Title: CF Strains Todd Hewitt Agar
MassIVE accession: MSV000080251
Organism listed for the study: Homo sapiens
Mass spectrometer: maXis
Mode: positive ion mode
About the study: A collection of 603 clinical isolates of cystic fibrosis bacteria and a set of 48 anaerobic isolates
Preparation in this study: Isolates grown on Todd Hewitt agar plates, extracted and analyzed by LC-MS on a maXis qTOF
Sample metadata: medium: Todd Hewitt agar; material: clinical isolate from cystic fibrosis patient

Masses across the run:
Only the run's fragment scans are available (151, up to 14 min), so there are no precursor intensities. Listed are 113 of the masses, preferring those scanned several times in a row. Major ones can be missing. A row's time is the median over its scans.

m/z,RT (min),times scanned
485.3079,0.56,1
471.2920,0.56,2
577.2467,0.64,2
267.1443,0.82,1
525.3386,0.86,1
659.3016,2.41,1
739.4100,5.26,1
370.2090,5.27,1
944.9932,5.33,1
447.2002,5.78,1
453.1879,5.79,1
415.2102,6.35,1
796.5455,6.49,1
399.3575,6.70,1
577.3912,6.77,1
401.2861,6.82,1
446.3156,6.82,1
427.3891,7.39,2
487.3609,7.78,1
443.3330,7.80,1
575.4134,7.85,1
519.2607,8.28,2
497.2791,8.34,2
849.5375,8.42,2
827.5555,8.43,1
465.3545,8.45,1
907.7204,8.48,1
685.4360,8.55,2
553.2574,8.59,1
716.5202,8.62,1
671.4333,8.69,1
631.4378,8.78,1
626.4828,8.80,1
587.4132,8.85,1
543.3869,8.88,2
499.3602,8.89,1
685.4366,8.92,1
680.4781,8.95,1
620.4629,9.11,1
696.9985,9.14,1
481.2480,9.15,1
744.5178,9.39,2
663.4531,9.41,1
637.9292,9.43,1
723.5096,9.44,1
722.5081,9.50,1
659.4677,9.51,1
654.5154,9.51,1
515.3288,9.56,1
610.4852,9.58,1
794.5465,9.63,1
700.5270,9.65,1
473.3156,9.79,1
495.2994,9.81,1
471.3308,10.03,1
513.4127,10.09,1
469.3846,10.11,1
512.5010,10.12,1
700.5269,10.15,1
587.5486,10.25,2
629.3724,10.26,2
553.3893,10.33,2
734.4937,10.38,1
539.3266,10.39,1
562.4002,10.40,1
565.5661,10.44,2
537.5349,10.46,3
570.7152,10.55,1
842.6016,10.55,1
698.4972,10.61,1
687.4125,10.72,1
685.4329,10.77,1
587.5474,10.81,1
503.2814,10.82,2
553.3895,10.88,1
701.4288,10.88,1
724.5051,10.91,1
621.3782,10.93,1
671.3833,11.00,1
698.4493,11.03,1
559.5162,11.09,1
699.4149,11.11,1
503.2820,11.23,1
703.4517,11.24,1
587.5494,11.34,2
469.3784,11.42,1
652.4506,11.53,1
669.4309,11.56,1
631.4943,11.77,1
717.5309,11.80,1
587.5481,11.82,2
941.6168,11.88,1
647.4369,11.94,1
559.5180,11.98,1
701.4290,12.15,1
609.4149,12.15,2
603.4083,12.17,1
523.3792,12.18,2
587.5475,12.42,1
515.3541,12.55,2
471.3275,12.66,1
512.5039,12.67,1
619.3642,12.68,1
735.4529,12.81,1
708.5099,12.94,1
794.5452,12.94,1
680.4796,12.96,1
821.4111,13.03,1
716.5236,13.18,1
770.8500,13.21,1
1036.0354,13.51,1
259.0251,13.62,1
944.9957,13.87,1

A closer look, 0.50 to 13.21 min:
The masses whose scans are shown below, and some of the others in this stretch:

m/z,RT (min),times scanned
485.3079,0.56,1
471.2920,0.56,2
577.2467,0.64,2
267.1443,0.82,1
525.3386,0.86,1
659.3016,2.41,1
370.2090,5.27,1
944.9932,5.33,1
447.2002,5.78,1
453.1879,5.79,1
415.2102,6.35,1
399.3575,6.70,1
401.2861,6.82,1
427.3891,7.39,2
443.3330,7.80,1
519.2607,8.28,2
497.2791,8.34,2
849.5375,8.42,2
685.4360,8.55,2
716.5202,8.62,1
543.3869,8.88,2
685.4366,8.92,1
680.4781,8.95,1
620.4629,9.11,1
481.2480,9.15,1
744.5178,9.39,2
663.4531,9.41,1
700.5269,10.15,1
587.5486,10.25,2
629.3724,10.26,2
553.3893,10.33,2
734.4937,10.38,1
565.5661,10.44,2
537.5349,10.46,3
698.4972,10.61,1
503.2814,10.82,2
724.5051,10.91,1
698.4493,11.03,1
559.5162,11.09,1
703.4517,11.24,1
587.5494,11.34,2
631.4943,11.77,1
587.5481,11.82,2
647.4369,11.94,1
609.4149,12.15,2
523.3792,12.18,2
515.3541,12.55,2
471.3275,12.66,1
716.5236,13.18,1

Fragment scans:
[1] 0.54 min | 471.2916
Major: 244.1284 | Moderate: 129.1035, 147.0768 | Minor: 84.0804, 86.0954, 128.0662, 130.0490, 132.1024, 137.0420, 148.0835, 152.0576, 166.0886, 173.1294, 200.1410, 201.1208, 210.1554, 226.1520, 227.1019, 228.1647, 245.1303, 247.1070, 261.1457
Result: Likely formula C21H38N6O6 ([M+H]+, ion C21H39N6O6+). This scan alone may not settle the call. Confidence 0.89.
Peak assignments:
- 247.1070 C13H15N2O3+
- 244.1284 C10H18N3O4+
- 226.1520 C6H20N5O4+
- 210.1554 C6H20N5O3+
- 200.1410 C14H18N+
- 147.0768 C5H11N2O3+
- 132.1024 C6H14NO2+
- 130.0490 C5H8NO3+
- 86.0954 C5H12N+
- 84.0804 C5H10N+
Structure candidates for C21H38N6O6 [M+H]+, most likely first:
- 14% CC(C)C(NC(=O)C(N)CCCCN)C(=O)N1CCCC1C(=O)NC(CCC(N)=O)C(=O)O (in silico)
- 86% other

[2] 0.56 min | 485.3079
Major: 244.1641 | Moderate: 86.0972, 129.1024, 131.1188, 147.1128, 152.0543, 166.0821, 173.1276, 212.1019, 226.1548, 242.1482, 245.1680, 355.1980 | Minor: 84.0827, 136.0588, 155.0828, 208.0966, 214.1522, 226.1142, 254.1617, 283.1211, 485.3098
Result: Low-mass fragments fit 131.1188 C6H15N2O+, 86.0972 C5H12N+. Possible markers: 86.0972 (leucine or isoleucine immonium). Formula: undetermined. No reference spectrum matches.

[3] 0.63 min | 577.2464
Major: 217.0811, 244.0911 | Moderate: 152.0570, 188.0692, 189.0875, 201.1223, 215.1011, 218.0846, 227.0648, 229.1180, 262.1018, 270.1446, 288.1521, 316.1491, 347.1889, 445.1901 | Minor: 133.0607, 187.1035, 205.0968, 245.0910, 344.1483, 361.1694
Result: Likely formula C22H36N6O12 ([M+H]+, ion C22H37N6O12+). This scan alone may not settle the call. Confidence 0.86.
Peak assignments:
- 344.1483 C19H22NO5+
- 316.1491 C13H22N3O6+
- 270.1446 C12H20N3O4+
- 262.1018 C9H16N3O6+
- 245.0910 C13H13N2O3+
- 244.0911 C9H14N3O5+
- 227.0648 C9H11N2O5+
- 215.1011 C9H15N2O4+
- 205.0968 C11H13N2O2+
- 201.1223 C9H17N2O3+
- 188.0692 C11H10NO2+
- 152.0570 C5H6N5O+
- 133.0607 C4H9N2O3+

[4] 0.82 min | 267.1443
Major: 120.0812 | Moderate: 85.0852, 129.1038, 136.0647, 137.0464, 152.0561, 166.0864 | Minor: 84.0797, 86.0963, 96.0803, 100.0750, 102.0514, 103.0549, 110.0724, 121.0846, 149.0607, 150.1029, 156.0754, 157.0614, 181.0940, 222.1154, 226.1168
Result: Low-mass fragments fit 120.0812 C8H10N+, 103.0549 C8H7+, 96.0803 C6H10N+, 86.0963 C5H12N+, 84.0797 C5H10N+. Possible markers: 120.0812 (phenylalanine immonium). Formula: undetermined. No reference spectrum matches.

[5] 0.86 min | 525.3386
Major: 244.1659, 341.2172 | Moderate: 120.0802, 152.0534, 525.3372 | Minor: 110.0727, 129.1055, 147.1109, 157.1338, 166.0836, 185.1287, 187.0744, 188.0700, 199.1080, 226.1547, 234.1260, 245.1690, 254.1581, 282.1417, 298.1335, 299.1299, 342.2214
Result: Low-mass fragments fit 157.1338 C8H17N2O+, 120.0802 C8H10N+. Possible markers: 120.0802 (phenylalanine immonium). Formula: undetermined. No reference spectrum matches.

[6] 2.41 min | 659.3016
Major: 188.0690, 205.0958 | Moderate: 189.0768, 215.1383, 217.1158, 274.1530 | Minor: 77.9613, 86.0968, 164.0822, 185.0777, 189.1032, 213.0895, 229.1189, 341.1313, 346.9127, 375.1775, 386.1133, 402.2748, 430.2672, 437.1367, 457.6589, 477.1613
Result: Low-mass fragments fit 86.0968 C5H12N+. Formula: undetermined. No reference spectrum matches.

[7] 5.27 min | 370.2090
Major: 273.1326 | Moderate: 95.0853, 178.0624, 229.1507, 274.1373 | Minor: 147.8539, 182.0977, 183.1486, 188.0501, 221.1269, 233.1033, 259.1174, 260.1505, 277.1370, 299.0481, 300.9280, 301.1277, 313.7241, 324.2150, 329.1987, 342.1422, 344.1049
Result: Low-mass fragments fit 95.0853 C7H11+. Formula: undetermined. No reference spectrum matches.

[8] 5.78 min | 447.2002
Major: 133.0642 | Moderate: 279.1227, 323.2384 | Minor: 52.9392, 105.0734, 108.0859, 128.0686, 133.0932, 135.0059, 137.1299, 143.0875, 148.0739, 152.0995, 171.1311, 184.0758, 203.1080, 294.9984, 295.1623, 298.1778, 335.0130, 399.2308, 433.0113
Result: Best ion formula, uncertain: C24H31O8+. Confidence 0.63.
Peak assignments:
- 279.1227 C15H19O5+
- 133.0642 C9H9O+

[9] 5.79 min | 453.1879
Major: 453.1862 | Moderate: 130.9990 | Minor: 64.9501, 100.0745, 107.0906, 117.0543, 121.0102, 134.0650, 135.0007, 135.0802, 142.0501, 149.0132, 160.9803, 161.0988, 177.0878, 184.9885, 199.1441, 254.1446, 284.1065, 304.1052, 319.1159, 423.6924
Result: Best ion formula, uncertain: C24H30NaO7+. Another ion of the same compound would help confirm this.

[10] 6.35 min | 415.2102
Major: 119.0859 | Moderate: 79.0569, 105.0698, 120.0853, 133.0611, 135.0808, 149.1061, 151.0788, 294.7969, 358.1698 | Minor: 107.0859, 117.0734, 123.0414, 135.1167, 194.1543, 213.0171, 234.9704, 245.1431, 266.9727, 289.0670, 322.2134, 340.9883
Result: Best ion formula, uncertain: C24H31O6+. Much of the strong signal is not assigned to this ion.

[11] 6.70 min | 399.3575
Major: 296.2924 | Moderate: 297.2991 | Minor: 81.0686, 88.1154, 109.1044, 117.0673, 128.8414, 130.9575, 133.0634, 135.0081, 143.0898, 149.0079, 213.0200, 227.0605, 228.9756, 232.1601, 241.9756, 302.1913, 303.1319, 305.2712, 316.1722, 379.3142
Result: Likely formula C23H46N2O3 ([M+H]+, ion C23H47N2O3+). Confidence 0.96. Likely class: Carboxylic acids and derivatives.
Peak assignments:
- 296.2924 C19H38NO+
- 133.0634 C9H9O+
- 81.0686 C6H9+
Structure candidates for C23H46N2O3 [M+H]+, most likely first:
- 49% pendecamaine, CCCCCCCCCCCCCCCC(=O)NCCC[N+](C)(C)CC(=O)[O-]
- 51% other

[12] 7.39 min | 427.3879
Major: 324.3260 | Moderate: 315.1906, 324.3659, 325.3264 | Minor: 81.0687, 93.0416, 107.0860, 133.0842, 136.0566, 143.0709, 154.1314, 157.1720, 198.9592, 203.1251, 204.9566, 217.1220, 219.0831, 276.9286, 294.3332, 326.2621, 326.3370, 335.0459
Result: Best ion formula, uncertain: C25H51N2O3+. Much of the strong signal is not assigned to this ion.

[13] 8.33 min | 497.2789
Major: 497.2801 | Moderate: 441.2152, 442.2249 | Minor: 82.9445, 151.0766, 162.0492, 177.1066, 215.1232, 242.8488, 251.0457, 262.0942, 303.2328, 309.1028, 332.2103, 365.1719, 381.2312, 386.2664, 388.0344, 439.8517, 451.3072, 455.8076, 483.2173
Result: Best ion formula, uncertain: C28H43NaO4P+. Another ion of the same compound would help confirm this.

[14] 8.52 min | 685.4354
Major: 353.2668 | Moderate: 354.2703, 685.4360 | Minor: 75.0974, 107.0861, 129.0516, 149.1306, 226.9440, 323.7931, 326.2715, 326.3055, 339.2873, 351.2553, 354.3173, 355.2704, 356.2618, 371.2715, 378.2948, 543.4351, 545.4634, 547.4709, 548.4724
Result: Best ion formula, uncertain: C42H63NaO4P+. Another ion of the same compound would help confirm this.

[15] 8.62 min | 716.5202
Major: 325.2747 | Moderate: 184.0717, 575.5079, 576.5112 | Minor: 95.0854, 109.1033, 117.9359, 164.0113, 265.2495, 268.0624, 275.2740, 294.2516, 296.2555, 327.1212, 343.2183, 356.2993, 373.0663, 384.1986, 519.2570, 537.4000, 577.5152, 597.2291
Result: Best ion formula, uncertain: C39H75NO8P+. Confidence 0.82. Likely class: Glycerophospholipids.
Peak assignments:
- 576.5112 C33H71NO4P+
- 296.2555 C18H34NO2+
- 275.2740 C20H35+
- 265.2495 C18H33O+
- 184.0717 C5H15NO4P+
- 95.0854 C7H11+

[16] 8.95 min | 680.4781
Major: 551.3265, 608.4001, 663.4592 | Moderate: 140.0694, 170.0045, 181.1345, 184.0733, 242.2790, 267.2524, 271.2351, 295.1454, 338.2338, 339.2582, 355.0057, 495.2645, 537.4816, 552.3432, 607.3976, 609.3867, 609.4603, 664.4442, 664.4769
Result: Likely Tris(2,4-di-tert-butylphenyl)phosphate, CC(C)(C)c1ccc(OP(=O)(Oc2ccc(C(C)(C)C)cc2C(C)(C)C)Oc2ccc(C(C)(C)C)cc2C(C)(C)C)c(C(C)(C)C)c1 (C42H63O4P, [M+NH4]+).

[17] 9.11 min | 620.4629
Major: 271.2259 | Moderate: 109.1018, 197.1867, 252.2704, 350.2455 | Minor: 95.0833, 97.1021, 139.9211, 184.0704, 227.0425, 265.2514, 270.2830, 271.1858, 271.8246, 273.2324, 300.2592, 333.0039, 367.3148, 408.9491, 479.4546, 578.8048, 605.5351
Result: Likely formula C33H66NO7P ([M+H]+, ion C33H67NO7P+). Confidence 0.75. Likely class: Glycerophospholipids.
Peak assignments:
- 350.2455 C17H37NO4P+
- 271.2259 C16H31O3+
- 265.2514 C18H33O+
- 109.1018 C8H13+
- 97.1021 C7H13+

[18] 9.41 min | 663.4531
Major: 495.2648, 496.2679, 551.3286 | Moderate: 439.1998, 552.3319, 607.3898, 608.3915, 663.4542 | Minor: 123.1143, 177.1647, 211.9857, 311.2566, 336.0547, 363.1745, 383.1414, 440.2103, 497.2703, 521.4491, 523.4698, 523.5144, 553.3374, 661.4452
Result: Level 3: C42H63O4P | [M+H]+ | Tris(2,4-di-tert-butylphenyl)phosphate or isomer | CC(C)(C)c1ccc(OP(=O)(Oc2ccc(C(C)(C)C)cc2C(C)(C)C)Oc2ccc(C(C)(C)C)cc2C(C)(C)C)c(C(C)(C)C)c1. Compound class: Organic acids and derivatives > Organic phosphoric acids and derivatives.
Peak assignments:
- 663.4542 C42H64O4P+ (precursor)
- 607.3898 C38H56O4P+
- 551.3286 C34H48O4P+
- 495.2648 C30H40O4P+
- 439.1998 C26H32O4P+
- 383.1414 C22H24O4P+

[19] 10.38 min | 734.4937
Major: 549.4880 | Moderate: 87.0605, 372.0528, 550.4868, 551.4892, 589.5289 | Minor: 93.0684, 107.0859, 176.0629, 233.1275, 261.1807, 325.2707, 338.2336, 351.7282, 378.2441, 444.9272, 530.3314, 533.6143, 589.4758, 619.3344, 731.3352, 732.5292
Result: phosphatidylserine; PS 32:1; C38H72NO10P; [M+H]+.
Peak assignments:
- 549.4880 C35H65O4+
- 378.2441 C25H32NO2+
- 338.2336 C19H32NO4+
- 325.2707 C20H37O3+
- 233.1275 C11H22O3P+
- 107.0859 C8H11+
- 93.0684 C7H9+

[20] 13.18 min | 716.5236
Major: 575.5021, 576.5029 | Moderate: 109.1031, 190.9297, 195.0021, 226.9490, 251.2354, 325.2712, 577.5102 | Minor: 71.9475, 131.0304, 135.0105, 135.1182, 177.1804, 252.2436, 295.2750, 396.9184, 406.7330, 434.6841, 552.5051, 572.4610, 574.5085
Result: Lipid: PE 34:2 (C39H74NO8P, [M+H]+).
Peak assignments:
- 575.5021 C37H67O4+
- 325.2712 C20H37O3+
- 251.2354 C17H31O+

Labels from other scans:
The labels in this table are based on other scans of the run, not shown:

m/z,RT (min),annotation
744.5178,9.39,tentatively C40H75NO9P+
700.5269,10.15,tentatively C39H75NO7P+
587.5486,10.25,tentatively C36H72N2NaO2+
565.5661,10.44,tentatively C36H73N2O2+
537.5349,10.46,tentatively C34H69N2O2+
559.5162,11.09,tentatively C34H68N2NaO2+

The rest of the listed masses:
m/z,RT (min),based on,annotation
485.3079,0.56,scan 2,unknown
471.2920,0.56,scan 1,probably C21H38N6O6 [M+H]+
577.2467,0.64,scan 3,probably C22H36N6O12 [M+H]+
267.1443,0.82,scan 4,unknown
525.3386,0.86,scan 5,unknown
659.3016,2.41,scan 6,unknown
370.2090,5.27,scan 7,unknown
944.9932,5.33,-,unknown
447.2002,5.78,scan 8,tentatively C24H31O8+
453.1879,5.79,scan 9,tentatively C24H30NaO7+
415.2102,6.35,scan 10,tentatively C24H31O6+ (the spectrum may be mixed)
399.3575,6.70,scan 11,probably C23H46N2O3 [M+H]+
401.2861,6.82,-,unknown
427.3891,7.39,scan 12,tentatively C25H51N2O3+ (the spectrum may be mixed)
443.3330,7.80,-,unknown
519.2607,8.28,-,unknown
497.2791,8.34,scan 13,tentatively C28H43NaO4P+
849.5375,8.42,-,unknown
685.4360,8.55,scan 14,tentatively C42H63NaO4P+
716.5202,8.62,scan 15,tentatively C39H75NO8P+
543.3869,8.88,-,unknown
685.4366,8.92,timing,"probably [M+Na]+ of the molecule that gives 680.4781 (likely Tris(2,4-di-tert-butylphenyl)phosphate), usually a lab contaminant"
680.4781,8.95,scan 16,"likely Tris(2,4-di-tert-butylphenyl)phosphate, C42H63O4P [M+NH4]+, usually a lab contaminant"
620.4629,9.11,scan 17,probably C33H66NO7P [M+H]+
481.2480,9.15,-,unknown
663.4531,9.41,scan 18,"tentatively Tris(2,4-di-tert-butylphenyl)phosphate or an isomer, C42H63O4P [M+H]+, usually a lab contaminant"
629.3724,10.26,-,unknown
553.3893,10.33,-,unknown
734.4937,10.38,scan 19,"PS 32:1, C38H72NO10P [M+H]+"
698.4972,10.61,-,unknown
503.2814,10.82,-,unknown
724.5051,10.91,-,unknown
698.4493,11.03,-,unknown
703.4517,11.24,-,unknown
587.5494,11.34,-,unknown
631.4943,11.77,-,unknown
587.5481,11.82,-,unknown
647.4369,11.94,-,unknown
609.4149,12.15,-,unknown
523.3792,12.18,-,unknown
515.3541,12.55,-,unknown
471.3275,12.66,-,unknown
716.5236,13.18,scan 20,"PE 34:2, C39H74NO8P [M+H]+"

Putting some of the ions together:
- At 8.95 min, 2 masses probably come from one molecule, likely Tris(2,4-di-tert-butylphenyl)phosphate (C42H63O4P), usually a lab contaminant: 680.4781 [M+NH4]+ and 685.4366 [M+Na]+.